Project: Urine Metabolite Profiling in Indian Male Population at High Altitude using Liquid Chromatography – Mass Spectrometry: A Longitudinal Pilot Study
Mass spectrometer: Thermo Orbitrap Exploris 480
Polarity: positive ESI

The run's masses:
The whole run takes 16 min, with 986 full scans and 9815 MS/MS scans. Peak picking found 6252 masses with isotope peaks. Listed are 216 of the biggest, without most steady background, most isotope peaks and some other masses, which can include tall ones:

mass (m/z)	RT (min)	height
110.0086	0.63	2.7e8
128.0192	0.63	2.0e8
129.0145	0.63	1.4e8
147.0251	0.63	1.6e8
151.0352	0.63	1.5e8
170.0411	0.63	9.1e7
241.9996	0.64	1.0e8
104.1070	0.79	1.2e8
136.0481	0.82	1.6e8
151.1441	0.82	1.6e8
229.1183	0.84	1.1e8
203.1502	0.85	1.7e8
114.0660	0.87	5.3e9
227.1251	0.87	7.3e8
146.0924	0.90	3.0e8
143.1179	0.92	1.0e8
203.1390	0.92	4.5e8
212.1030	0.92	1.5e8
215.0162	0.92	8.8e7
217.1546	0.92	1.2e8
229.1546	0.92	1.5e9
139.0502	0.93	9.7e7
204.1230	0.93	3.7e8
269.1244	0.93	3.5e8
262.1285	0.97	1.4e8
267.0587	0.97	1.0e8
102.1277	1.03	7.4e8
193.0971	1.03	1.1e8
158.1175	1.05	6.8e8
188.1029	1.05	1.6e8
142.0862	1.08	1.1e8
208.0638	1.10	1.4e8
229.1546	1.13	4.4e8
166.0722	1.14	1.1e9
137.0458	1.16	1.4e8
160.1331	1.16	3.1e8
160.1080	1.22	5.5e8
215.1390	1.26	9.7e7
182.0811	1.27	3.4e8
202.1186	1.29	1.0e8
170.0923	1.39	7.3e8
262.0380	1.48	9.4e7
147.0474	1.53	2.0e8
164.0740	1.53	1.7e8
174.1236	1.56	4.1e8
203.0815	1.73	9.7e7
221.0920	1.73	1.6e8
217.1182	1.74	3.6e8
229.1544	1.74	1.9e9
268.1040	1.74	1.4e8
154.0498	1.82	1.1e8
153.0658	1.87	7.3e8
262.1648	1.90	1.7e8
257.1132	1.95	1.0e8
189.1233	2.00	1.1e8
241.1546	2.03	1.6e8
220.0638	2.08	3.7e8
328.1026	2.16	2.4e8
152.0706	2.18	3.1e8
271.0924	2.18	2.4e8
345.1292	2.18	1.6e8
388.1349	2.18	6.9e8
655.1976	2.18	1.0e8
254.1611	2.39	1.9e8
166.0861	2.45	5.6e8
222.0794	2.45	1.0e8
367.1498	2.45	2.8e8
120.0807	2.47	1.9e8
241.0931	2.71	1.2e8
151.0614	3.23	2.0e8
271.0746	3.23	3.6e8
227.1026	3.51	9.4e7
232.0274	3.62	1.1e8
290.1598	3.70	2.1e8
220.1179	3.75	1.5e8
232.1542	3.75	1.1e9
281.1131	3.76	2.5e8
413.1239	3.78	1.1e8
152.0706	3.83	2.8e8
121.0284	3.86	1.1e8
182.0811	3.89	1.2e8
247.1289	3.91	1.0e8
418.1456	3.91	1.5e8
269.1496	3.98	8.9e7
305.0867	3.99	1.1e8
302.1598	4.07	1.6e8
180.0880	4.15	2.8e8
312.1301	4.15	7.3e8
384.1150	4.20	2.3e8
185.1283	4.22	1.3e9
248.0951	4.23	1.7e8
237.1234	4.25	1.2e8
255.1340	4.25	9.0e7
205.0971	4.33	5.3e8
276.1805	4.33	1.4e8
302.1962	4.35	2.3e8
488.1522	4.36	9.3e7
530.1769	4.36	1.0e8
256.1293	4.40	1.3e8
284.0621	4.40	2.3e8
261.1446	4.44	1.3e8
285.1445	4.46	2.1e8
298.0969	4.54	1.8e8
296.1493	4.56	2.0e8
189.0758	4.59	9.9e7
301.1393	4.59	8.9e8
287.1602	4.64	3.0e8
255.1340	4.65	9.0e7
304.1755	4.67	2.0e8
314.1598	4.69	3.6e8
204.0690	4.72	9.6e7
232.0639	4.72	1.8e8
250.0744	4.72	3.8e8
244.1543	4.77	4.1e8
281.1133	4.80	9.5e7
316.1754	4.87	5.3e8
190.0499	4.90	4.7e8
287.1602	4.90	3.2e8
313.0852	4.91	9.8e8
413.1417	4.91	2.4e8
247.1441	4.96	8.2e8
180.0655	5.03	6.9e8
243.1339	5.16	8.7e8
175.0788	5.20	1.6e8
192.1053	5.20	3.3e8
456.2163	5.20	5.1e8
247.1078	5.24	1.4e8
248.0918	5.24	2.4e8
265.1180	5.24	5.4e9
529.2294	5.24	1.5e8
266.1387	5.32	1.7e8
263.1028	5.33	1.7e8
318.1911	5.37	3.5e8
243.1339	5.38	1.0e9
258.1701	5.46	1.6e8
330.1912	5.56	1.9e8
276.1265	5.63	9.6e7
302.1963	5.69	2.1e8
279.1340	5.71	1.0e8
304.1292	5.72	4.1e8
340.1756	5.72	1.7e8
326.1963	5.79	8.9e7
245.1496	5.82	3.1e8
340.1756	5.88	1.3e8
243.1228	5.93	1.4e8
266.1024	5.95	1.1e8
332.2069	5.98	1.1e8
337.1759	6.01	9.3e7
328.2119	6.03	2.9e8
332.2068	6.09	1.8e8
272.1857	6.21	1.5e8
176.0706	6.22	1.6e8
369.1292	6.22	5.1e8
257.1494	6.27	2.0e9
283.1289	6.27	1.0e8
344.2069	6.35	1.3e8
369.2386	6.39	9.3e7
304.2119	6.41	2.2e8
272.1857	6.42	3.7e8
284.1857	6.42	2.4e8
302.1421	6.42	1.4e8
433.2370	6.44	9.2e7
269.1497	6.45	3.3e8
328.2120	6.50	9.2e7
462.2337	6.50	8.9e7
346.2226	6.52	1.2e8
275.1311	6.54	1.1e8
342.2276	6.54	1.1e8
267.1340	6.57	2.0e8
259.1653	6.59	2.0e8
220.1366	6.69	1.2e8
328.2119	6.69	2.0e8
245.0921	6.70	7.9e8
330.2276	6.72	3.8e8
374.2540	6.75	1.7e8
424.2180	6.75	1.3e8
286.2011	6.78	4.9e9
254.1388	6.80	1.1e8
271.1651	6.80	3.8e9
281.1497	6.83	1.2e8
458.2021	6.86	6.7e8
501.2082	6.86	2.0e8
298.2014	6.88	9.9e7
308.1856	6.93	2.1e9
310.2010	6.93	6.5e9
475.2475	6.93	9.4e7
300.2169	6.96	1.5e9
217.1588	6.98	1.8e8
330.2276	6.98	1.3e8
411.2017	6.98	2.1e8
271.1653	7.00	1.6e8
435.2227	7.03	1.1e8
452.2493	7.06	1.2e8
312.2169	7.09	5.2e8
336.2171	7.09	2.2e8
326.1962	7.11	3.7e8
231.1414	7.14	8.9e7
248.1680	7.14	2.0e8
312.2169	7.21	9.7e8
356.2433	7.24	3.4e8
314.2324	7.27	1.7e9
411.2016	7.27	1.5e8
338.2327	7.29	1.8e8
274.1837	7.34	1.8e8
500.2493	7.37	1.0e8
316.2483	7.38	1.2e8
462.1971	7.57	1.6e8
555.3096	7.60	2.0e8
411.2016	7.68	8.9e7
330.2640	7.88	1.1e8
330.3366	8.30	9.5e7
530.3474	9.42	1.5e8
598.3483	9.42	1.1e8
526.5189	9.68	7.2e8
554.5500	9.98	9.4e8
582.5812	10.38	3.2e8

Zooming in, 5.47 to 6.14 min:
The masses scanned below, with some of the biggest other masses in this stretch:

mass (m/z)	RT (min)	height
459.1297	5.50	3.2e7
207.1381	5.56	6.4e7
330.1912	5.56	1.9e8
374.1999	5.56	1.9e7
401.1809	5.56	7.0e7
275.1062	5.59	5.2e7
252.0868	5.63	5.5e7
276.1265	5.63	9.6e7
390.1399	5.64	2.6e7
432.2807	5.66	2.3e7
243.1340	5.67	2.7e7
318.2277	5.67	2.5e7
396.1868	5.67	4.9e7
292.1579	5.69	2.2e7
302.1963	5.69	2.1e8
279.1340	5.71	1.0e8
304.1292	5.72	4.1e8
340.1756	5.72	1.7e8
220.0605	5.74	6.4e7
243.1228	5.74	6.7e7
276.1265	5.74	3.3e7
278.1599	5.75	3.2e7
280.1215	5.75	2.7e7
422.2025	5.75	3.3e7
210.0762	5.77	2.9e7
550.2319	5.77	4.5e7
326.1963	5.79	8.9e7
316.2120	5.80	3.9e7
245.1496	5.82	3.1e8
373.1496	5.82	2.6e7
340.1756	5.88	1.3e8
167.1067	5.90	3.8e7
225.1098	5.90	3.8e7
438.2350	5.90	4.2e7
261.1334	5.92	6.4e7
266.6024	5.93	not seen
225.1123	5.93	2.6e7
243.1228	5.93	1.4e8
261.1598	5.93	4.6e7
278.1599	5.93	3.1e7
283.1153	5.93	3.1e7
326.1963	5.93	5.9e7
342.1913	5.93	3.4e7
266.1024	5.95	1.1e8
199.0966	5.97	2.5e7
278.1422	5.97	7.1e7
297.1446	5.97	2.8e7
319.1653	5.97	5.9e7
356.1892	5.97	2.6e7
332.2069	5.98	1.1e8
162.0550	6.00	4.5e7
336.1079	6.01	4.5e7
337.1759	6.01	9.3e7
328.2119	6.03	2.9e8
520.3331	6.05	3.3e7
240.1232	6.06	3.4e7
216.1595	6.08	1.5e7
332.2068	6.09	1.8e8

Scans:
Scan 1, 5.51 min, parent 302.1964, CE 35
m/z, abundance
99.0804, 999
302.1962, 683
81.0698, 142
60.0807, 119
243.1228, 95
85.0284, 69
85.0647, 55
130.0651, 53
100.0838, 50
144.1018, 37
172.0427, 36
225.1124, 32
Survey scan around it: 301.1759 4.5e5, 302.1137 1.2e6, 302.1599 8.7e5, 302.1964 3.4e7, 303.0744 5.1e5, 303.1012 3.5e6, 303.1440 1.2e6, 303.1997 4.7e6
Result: Likely formula C15H27NO5 ([M+H]+, ion C15H28NO5+). Confidence 0.92.
Possible structures for C15H27NO5 [M+H]+ (probability):
  12% CC1CCCC(CC(=O)OC(CC(=O)[O-])C[N+](C)(C)C)O1 (in silico)
  3% CCC1CCC(CC(=O)OC(CC(=O)[O-])C[N+](C)(C)C)O1 (in silico)
  85% something else
Fragment ions:
  60.0807 = C3H10N+
  81.0698 = C6H9+
  85.0284 = C4H5O2+
  85.0647 = C5H9O+
  99.0804 = C6H11O+
  130.0651 = C9H8N+
  243.1228 = C12H19O5+ (loss of C3H9N)
  302.1962 = precursor

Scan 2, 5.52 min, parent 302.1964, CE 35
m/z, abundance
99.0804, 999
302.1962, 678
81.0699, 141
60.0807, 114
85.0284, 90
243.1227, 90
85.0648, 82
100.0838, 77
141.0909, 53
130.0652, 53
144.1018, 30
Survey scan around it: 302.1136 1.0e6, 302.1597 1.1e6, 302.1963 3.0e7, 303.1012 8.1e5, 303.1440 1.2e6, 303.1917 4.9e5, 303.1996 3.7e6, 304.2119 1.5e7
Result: Likely formula C15H27NO5 ([M+H]+, ion C15H28NO5+). Confidence 0.92.
Possible structures for C15H27NO5 [M+H]+ (probability):
  12% CC1CCCC(CC(=O)OC(CC(=O)[O-])C[N+](C)(C)C)O1 (in silico)
  3% CCC1CCC(CC(=O)OC(CC(=O)[O-])C[N+](C)(C)C)O1 (in silico)
  85% something else
Fragment ions:
  60.0807 = C3H10N+
  81.0699 = C6H9+
  85.0284 = C4H5O2+
  85.0648 = C5H9O+
  99.0804 = C6H11O+
  130.0652 = C9H8N+
  141.0909 = C8H13O2+
  243.1227 = C12H19O5+ (loss of C3H9N)
  302.1962 = precursor

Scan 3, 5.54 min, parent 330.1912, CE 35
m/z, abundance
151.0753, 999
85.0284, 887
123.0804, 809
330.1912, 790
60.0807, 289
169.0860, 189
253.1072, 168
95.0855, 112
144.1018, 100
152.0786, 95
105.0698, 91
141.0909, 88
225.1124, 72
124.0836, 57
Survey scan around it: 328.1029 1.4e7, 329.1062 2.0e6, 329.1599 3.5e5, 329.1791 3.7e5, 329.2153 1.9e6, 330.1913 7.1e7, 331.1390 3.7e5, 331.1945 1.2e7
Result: Fragments are those of a acylcarnitine. Mass fits CAR 9:2;O2, C16H27NO6, as [M+H]+.
Fragment ions:
  60.0807 = C3H10N+
  85.0284 = C4H5O2+
  95.0855 = C7H11+
  105.0698 = C8H9+
  123.0804 = C8H11O+
  141.0909 = C8H13O2+
  144.1018 = C7H14NO2+
  151.0753 = C9H11O2+
  169.0860 = C9H13O3+
  225.1124 = C12H17O4+
  253.1072 = C13H17O5+
  330.1912 = precursor

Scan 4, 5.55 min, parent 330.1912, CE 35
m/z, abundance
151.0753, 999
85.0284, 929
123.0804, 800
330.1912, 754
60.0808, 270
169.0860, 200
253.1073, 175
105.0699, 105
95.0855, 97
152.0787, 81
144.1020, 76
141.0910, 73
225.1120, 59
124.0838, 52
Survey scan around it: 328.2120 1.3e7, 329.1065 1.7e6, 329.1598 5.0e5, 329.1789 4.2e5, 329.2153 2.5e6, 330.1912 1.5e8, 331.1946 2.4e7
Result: acylcarnitine; CAR 9:2;O2; C16H27NO6; [M+H]+.
Fragment ions:
  60.0808 = C3H10N+
  85.0284 = C4H5O2+
  95.0855 = C7H11+
  105.0699 = C8H9+
  123.0804 = C8H11O+
  141.0910 = C8H13O2+
  144.1020 = C7H14NO2+
  151.0753 = C9H11O2+
  169.0860 = C9H13O3+
  225.1120 = C12H17O4+
  253.1073 = C13H17O5+
  330.1912 = precursor

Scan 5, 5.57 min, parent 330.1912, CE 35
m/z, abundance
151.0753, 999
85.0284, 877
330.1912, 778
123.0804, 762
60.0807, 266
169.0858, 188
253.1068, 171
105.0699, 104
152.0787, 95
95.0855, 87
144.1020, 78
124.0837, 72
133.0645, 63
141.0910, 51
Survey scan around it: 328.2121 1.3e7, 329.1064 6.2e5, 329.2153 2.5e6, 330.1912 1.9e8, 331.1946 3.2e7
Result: acylcarnitine; CAR 9:2;O2; C16H27NO6; [M+H]+.
Fragment ions:
  60.0807 = C3H10N+
  85.0284 = C4H5O2+
  95.0855 = C7H11+
  105.0699 = C8H9+
  123.0804 = C8H11O+
  133.0645 = C9H9O+
  141.0910 = C8H13O2+
  144.1020 = C7H14NO2+
  151.0753 = C9H11O2+
  169.0858 = C9H13O3+
  253.1068 = C13H17O5+
  330.1912 = precursor

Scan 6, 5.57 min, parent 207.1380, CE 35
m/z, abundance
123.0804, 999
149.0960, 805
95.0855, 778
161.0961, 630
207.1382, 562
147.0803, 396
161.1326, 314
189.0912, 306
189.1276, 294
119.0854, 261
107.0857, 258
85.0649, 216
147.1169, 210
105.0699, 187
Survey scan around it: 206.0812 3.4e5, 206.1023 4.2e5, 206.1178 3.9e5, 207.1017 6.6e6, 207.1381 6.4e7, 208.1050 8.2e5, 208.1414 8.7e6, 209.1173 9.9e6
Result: The ion is C13H19O2+. Confidence 1.00.
Fragment ions:
  85.0649 = C5H9O+
  95.0855 = C7H11+
  105.0699 = C8H9+
  107.0857 = C8H11+
  119.0854 = C9H11+ (loss of C4H8O2)
  123.0804 = C8H11O+ (loss of C5H8O)
  147.0803 = C10H11O+ (loss of C3H8O)
  147.1169 = C11H15+ (loss of C2H4O2)
  149.0960 = C10H13O+ (loss of C3H6O)
  161.0961 = C11H13O+ (loss of C2H6O)
  161.1326 = C12H17+ (loss of CH2O2)
  189.1276 = C13H17O+ (loss of H2O)
  207.1382 = precursor

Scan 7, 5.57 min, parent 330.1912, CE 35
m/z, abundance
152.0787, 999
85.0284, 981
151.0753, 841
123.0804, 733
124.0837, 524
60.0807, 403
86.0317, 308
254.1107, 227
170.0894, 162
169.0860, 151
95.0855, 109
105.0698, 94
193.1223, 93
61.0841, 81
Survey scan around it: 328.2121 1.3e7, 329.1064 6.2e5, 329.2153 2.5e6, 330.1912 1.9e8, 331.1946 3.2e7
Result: acylcarnitine; CAR 9:2;O2; C16H27NO6; [M+H]+.
Fragment ions:
  60.0807 = C3H10N+
  85.0284 = C4H5O2+
  95.0855 = C7H11+
  105.0698 = C8H9+
  123.0804 = C8H11O+
  151.0753 = C9H11O2+
  169.0860 = C9H13O3+
  193.1223 = C12H17O2+

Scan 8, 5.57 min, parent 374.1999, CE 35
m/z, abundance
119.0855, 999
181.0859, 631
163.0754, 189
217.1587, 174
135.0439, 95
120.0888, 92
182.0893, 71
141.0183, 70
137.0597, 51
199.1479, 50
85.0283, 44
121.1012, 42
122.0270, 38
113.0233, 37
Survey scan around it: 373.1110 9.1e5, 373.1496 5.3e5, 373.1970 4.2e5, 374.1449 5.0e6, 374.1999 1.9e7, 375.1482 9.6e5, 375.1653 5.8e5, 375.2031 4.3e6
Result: Ranked ion formulas (unconfirmed): C18H32NO5S+, score 0.64. The first would be C18H31NO5S as [M+H]+. If C18H32NO5S+: peaks explained: 217.1587 C15H21O+, 199.1479 C15H19+, 181.0859 C10H13O3+, 163.0754 C10H11O2+, 141.0183 C6H5O4+, 137.0597 C8H9O2+, 135.0439 C8H7O2+, 121.1012 C9H13+, 119.0855 C9H11+, 85.0283 C4H5O2+.

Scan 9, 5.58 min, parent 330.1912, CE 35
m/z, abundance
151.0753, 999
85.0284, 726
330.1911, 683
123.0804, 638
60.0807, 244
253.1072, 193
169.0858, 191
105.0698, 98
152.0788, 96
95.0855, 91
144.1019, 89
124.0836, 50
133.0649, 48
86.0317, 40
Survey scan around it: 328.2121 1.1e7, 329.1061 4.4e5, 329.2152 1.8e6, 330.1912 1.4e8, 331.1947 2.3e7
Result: Lipid: CAR 9:2;O2 (C16H27NO6, [M+H]+).
Fragment ions:
  60.0807 = C3H10N+
  85.0284 = C4H5O2+
  95.0855 = C7H11+
  105.0698 = C8H9+
  123.0804 = C8H11O+
  133.0649 = C9H9O+
  144.1019 = C7H14NO2+
  151.0753 = C9H11O2+
  169.0858 = C9H13O3+
  253.1072 = C13H17O5+
  330.1911 = precursor

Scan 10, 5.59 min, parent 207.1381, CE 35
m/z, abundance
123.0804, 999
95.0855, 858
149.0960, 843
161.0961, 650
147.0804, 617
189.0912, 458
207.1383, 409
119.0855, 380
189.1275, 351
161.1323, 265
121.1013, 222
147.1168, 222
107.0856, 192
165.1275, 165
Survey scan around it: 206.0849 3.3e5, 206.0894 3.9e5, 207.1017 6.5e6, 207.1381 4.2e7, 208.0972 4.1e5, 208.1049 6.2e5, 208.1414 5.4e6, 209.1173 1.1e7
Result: The ion is C13H19O2+. Confidence 1.00.
Fragment ions:
  95.0855 = C7H11+
  107.0856 = C8H11+
  119.0855 = C9H11+ (loss of C4H8O2)
  121.1013 = C9H13+ (loss of C4H6O2)
  123.0804 = C8H11O+ (loss of C5H8O)
  147.0804 = C10H11O+ (loss of C3H8O)
  147.1168 = C11H15+ (loss of C2H4O2)
  149.0960 = C10H13O+ (loss of C3H6O)
  161.0961 = C11H13O+ (loss of C2H6O)
  161.1323 = C12H17+ (loss of CH2O2)
  165.1275 = C11H17O+ (loss of C2H2O)
  189.1275 = C13H17O+ (loss of H2O)
  207.1383 = precursor

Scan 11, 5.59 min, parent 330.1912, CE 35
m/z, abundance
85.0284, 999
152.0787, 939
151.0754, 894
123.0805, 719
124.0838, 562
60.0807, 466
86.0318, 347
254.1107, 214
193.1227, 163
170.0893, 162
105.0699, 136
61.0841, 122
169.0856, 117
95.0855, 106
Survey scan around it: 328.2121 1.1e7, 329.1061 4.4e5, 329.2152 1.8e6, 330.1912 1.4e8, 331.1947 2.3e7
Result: Level 3: CAR 9:2;O2 | C16H27NO6 | [M+H]+. The places of the oxygens and of any double bond are not determined.
Fragment ions:
  60.0807 = C3H10N+
  85.0284 = C4H5O2+
  95.0855 = C7H11+
  105.0699 = C8H9+
  123.0805 = C8H11O+
  151.0754 = C9H11O2+
  169.0856 = C9H13O3+
  193.1227 = C12H17O2+

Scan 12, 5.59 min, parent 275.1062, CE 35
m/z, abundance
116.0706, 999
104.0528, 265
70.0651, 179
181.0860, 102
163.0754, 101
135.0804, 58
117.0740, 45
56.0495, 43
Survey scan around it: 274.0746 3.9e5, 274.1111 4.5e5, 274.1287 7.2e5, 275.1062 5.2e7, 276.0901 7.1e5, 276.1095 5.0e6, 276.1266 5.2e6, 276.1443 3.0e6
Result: Likely formula C11H18N2O4S ([M+H]+, ion C11H19N2O4S+). Confidence 0.98.
Possible structures for C11H18N2O4S [M+H]+ (probability):
  22% CSCCC(NC=O)C(=O)N1CCCC1C(=O)O (in silico)
  78% something else
Fragment ions:
  56.0495 = C3H6N+
  70.0651 = C4H8N+
  104.0528 = C4H10NS+
  116.0706 = C5H10NO2+
  135.0804 = C9H11O+
  163.0754 = C10H11O2+
  181.0860 = C10H13O3+ (loss of CH6N2OS)

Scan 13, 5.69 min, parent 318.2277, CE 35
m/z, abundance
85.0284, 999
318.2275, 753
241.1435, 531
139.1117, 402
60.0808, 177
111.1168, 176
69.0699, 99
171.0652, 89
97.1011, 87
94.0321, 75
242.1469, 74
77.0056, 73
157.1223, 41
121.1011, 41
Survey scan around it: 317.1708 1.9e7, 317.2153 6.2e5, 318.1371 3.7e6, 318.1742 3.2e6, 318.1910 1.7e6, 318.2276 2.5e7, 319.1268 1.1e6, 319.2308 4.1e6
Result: [M+H]+ of CAR 9:0;O, C16H31NO5 (rule-based lipid annotation). The places of the oxygens and of any double bond are not determined.
Fragment ions:
  60.0808 = C3H10N+
  69.0699 = C5H9+
  85.0284 = C4H5O2+
  97.1011 = C7H13+
  111.1168 = C8H15+
  121.1011 = C9H13+
  139.1117 = C9H15O+
  157.1223 = C9H17O2+
  171.0652 = C8H11O4+
  241.1435 = C13H21O4+
  318.2275 = precursor

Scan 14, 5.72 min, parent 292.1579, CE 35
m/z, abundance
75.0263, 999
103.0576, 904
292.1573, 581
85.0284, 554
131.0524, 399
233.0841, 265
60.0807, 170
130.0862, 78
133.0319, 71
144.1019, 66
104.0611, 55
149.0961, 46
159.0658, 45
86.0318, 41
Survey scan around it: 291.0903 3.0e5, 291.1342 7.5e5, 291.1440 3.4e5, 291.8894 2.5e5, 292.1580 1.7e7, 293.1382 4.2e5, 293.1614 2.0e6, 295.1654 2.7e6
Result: Ion formula probably C13H26NO4S+. Confidence 0.76.
Fragment ions:
  60.0807 = C3H10N+
  75.0263 = C3H7S+
  85.0284 = C4H5O2+
  103.0576 = C5H11S+
  130.0862 = C6H12NO2+
  131.0524 = C6H11OS+
  133.0319 = C5H9O2S+
  144.1019 = C7H14NO2+
  149.0961 = C10H13O+
  159.0658 = C7H11O4+
  233.0841 = C10H17O4S+ (loss of C3H9N)
  292.1573 = precursor

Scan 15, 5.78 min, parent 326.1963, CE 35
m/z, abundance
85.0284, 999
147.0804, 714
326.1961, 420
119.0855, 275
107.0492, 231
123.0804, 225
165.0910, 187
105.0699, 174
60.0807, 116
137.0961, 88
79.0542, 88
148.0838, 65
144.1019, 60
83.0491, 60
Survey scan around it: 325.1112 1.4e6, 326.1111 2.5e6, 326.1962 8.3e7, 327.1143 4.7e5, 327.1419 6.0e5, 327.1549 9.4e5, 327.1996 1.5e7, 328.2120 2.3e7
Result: Level 3: CAR 10:3;O | C17H27NO5 | [M+H]+.
Fragment ions:
  60.0807 = C3H10N+
  79.0542 = C6H7+
  83.0491 = C5H7O+
  85.0284 = C4H5O2+
  105.0699 = C8H9+
  107.0492 = C7H7O+
  119.0855 = C9H11+
  123.0804 = C8H11O+
  137.0961 = C9H13O+
  144.1019 = C7H14NO2+
  147.0804 = C10H11O+
  165.0910 = C10H13O2+
  326.1961 = precursor

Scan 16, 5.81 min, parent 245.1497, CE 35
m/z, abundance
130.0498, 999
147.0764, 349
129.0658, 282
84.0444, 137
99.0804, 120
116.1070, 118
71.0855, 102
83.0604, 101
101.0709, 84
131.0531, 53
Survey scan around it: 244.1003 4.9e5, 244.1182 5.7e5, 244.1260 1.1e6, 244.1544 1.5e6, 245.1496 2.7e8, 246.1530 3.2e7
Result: Level 2: C11H20N2O4 | [M+H]+ | CCCCCC(=O)NC(CCC(N)=O)C(=O)O.
Fragment ions:
  71.0855 = C5H11+
  83.0604 = C4H7N2+
  84.0444 = C4H6NO+
  99.0804 = C6H11O+
  101.0709 = C4H9N2O+
  116.1070 = C6H14NO+
  129.0658 = C5H9N2O2+
  130.0498 = C5H8NO3+
  147.0764 = C5H11N2O3+ (loss of C6H10O)

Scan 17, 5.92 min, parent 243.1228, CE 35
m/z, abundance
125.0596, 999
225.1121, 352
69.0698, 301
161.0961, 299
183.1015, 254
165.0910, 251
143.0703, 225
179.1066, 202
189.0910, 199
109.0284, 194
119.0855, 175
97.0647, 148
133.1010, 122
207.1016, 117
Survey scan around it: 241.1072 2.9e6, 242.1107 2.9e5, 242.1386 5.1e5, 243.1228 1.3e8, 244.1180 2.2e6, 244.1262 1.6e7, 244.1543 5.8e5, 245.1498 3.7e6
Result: The ion is C12H19O5+. Confidence 1.00.
Fragment ions:
  69.0698 = C5H9+
  97.0647 = C6H9O+
  109.0284 = C6H5O2+
  119.0855 = C9H11+
  125.0596 = C7H9O2+
  133.1010 = C10H13+
  143.0703 = C7H11O3+
  161.0961 = C11H13O+
  165.0910 = C10H13O2+ (loss of C2H6O3)
  179.1066 = C11H15O2+ (loss of CH2O2 + H2O)
  183.1015 = C10H15O3+ (loss of C2H4O2)
  189.0910 = C12H13O2+ (loss of 3 H2O)
  207.1016 = C12H15O3+ (loss of 2 H2O)
  225.1121 = C12H17O4+ (loss of H2O)

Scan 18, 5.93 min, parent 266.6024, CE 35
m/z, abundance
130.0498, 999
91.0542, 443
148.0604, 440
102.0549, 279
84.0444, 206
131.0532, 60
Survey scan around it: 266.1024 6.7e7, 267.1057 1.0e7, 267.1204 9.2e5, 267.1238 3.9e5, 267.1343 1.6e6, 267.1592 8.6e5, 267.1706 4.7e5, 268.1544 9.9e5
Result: Unassigned.

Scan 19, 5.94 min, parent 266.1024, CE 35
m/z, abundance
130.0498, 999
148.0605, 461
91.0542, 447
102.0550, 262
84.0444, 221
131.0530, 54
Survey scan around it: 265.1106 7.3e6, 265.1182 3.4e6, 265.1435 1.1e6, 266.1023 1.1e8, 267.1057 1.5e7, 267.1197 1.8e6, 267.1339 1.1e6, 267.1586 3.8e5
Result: C13H15NO5, seen as [M+H]+. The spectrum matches N-Phenylacetylglutamic acid, O=C(O)CCC(NC(=O)Cc1ccccc1)C(=O)O (MSI level 2). Belongs to Organic acids and derivatives > Carboxylic acids and derivatives.
Fragment ions:
  84.0444 = C4H6NO+
  91.0542 = C7H7+ benzyl/tropylium
  102.0550 = C4H8NO2+
  130.0498 = C5H8NO3+
  148.0605 = C5H10NO4+

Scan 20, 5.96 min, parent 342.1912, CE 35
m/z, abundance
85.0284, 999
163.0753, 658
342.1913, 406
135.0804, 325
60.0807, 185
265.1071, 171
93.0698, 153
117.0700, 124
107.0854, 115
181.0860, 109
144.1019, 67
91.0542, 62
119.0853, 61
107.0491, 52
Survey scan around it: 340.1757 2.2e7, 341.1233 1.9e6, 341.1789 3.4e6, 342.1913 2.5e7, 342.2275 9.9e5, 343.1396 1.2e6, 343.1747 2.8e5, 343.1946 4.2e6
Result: Fragments are those of a acylcarnitine. Mass fits CAR 10:3;O2, C17H27NO6, as [M+H]+. Only the carbons, unsaturation and extra oxygens of the chain are known.
Fragment ions:
  60.0807 = C3H10N+
  85.0284 = C4H5O2+
  91.0542 = C7H7+
  93.0698 = C7H9+
  107.0491 = C7H7O+
  107.0854 = C8H11+
  117.0700 = C9H9+
  119.0853 = C9H11+
  135.0804 = C9H11O+
  144.1019 = C7H14NO2+
  163.0753 = C10H11O2+
  181.0860 = C10H13O3+
  265.1071 = C14H17O5+
  342.1913 = precursor

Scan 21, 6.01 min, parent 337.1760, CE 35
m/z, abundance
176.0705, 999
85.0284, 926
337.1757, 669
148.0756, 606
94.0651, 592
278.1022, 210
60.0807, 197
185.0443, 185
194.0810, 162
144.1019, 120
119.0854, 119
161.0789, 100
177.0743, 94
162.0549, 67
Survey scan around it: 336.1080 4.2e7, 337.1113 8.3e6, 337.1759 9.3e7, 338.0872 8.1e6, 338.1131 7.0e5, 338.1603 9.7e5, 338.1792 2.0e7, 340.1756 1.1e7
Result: Likely formula C17H24N2O5 ([M+H]+, ion C17H25N2O5+). A better scan would help confirm this. Confidence 0.77.
Possible structures for C17H24N2O5 [M+H]+ (probability):
  13% C[N+](C)(C)CC(CC(=O)[O-])OC(=O)CCC(=O)Nc1ccccc1 (in silico)
  87% something else
Fragment ions:
  60.0807 = C3H10N+
  85.0284 = C4H5O2+
  94.0651 = C6H8N+
  119.0854 = C9H11+
  144.1019 = C7H14NO2+
  148.0756 = C9H10NO+
  162.0549 = C9H8NO2+
  176.0705 = C10H10NO2+
  185.0443 = C8H9O5+
  194.0810 = C10H12NO3+
  278.1022 = C14H16NO5+ (loss of C3H9N)
  337.1757 = precursor

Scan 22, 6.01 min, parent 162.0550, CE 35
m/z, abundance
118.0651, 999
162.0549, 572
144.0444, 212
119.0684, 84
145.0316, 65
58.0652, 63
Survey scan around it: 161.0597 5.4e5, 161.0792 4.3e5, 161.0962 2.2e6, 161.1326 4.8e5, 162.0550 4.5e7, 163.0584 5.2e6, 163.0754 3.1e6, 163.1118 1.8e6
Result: Likely formula C9H7NO2 ([M+H]+, ion C9H8NO2+). Confidence 0.99. Likely class: Indoles and derivatives.
Fragment ions:
  118.0651 = C8H8N+ (loss of CO2)
  144.0444 = C9H6NO+ (loss of H2O)
  162.0549 = precursor

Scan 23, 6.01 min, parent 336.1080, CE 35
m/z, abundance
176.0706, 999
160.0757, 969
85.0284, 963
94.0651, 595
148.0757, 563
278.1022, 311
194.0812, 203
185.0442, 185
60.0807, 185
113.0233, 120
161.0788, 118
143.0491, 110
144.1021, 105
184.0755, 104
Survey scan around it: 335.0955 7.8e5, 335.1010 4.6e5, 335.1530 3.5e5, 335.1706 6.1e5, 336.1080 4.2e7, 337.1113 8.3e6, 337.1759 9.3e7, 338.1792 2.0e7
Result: The ion is C16H18NO7+. Confidence 1.00. Likely class: Organooxygen compounds.
Fragment ions:
  60.0807 = C3H10N+
  85.0284 = C4H5O2+
  94.0651 = C6H8N+
  113.0233 = C5H5O3+
  143.0491 = C10H7O+
  148.0757 = C9H10NO+
  160.0757 = C10H10NO+
  176.0706 = C10H10NO2+
  184.0755 = C12H10NO+
  185.0442 = C8H9O5+
  194.0812 = C10H12NO3+
  278.1022 = C14H16NO5+ (loss of C2H2O2)

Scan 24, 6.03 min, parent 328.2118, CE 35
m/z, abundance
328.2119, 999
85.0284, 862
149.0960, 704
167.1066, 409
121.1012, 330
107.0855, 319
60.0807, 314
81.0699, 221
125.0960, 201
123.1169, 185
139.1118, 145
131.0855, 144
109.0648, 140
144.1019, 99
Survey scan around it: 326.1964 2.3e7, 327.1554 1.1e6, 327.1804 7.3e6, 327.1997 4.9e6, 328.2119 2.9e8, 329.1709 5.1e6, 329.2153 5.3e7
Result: Fragments are those of a acylcarnitine. Mass fits CAR 10:2;O, C17H29NO5, as [M+H]+.
Fragment ions:
  60.0807 = C3H10N+
  81.0699 = C6H9+
  85.0284 = C4H5O2+
  107.0855 = C8H11+
  109.0648 = C7H9O+
  121.1012 = C9H13+
  123.1169 = C9H15+
  125.0960 = C8H13O+
  131.0855 = C10H11+
  139.1118 = C9H15O+
  144.1019 = C7H14NO2+
  149.0960 = C10H13O+
  167.1066 = C10H15O2+
  328.2119 = precursor

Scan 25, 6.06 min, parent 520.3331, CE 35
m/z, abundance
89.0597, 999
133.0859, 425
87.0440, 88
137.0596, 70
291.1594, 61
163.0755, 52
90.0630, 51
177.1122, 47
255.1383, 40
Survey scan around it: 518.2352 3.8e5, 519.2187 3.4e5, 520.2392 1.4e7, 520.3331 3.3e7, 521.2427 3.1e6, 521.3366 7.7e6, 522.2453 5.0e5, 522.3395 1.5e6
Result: Level 3: C22H46O12 | [M+NH4]+ | undecaethylene glycol or isomer | O(CCO)CCOCCOCCOCCOCCOCCOCCOCCOCCOCCO. (Organic oxygen compounds > Organooxygen compounds).
Fragment ions:
  87.0440 = C4H7O2+
  89.0597 = C4H9O2+
  133.0859 = C6H13O3+
  177.1122 = C8H17O4+

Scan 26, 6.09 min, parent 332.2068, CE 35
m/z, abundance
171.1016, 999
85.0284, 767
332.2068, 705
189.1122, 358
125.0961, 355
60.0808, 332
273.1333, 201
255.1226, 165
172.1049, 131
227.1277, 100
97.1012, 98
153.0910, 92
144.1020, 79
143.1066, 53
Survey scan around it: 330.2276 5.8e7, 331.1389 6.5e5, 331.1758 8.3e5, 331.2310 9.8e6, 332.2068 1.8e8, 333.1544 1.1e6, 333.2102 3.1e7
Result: [M+H]+ of CAR 9:1;O2, C16H29NO6 (rule-based lipid annotation).
Fragment ions:
  60.0808 = C3H10N+
  85.0284 = C4H5O2+
  97.1012 = C7H13+
  125.0961 = C8H13O+
  143.1066 = C8H15O2+
  144.1020 = C7H14NO2+
  153.0910 = C9H13O2+
  171.1016 = C9H15O3+
  189.1122 = C9H17O4+
  227.1277 = C12H19O4+
  255.1226 = C13H19O5+
  273.1333 = C13H21O6+ (loss of C3H9N)
  332.2068 = precursor

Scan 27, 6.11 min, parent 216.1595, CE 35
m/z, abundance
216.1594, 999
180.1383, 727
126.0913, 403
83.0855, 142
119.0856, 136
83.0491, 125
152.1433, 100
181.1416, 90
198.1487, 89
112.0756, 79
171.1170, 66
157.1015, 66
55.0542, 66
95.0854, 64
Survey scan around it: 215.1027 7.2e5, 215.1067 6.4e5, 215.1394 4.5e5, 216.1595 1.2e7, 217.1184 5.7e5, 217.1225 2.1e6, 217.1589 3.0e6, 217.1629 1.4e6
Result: The ion is C11H22NO3+. Confidence 1.00.
Fragment ions:
  55.0542 = C4H7+
  83.0491 = C5H7O+
  83.0855 = C6H11+
  95.0854 = C7H11+
  112.0756 = C6H10NO+
  119.0856 = C9H11+
  126.0913 = C7H12NO+ (loss of C4H10O2)
  152.1433 = C10H18N+ (loss of CH2O2 + H2O)
  180.1383 = C11H18NO+ (loss of 2 H2O)
  198.1487 = C11H20NO2+ (loss of H2O)
  216.1594 = precursor

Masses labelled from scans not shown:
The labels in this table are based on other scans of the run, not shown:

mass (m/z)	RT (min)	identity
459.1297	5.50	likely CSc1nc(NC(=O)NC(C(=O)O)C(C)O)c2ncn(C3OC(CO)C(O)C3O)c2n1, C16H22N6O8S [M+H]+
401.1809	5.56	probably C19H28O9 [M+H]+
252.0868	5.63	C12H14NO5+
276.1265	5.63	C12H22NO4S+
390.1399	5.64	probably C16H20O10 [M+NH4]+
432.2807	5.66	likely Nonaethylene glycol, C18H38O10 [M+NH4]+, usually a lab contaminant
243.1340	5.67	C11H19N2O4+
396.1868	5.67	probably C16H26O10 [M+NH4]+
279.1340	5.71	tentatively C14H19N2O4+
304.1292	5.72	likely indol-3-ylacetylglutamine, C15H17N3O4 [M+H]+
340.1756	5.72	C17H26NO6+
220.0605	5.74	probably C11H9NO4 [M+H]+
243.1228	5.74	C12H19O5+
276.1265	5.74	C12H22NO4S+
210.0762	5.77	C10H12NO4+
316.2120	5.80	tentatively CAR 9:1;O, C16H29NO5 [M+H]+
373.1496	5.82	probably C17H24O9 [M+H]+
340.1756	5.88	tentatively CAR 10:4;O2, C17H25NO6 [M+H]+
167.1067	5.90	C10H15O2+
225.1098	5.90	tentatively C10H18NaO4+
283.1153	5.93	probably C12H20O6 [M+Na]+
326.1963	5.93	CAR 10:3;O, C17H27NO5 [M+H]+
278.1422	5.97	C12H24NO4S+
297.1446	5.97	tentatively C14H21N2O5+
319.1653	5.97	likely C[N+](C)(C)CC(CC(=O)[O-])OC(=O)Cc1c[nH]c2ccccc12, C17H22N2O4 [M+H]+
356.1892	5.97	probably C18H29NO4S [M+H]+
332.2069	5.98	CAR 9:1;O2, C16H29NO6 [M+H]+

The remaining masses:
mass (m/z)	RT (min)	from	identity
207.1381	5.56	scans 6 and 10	C13H19O2+
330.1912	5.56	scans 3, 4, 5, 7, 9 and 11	CAR 9:2;O2, C16H27NO6 [M+H]+
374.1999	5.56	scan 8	unknown
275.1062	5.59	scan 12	probably C11H18N2O4S [M+H]+
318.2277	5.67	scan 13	CAR 9:0;O, C16H31NO5 [M+H]+
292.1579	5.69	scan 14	tentatively C13H26NO4S+
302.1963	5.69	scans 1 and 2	probably C15H27NO5 [M+H]+
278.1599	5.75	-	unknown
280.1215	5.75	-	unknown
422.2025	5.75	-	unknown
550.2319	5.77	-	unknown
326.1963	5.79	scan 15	CAR 10:3;O, C17H27NO5 [M+H]+
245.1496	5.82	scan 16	putatively CCCCCC(=O)NC(CCC(N)=O)C(=O)O, C11H20N2O4 [M+H]+
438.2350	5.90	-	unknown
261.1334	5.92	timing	probably [M+H]+ of the molecule that gives 283.1153 (C12H20O6)
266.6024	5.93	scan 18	unknown
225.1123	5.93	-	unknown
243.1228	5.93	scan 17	C12H19O5+
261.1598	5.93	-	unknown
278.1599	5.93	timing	probably [M+NH4]+ of the molecule that gives 283.1153 (C12H20O6)
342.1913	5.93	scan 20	CAR 10:3;O2, C17H27NO6 [M+H]+
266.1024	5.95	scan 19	putatively N-Phenylacetylglutamic acid, C13H15NO5 [M+H]+
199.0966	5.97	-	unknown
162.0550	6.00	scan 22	probably C9H7NO2 [M+H]+
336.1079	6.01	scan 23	C16H18NO7+
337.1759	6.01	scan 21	probably C17H24N2O5 [M+H]+
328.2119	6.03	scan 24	CAR 10:2;O, C17H29NO5 [M+H]+
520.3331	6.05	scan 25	tentatively undecaethylene glycol or an isomer, C22H46O12 [M+NH4]+, usually a lab contaminant
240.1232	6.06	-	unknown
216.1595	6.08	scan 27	C11H22NO3+
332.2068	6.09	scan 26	CAR 9:1;O2, C16H29NO6 [M+H]+

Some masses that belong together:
- At 5.93 min, 3 masses probably come from one molecule, C12H20O6: 283.1153 [M+Na]+, 261.1334 [M+H]+ and 278.1599 [M+NH4]+.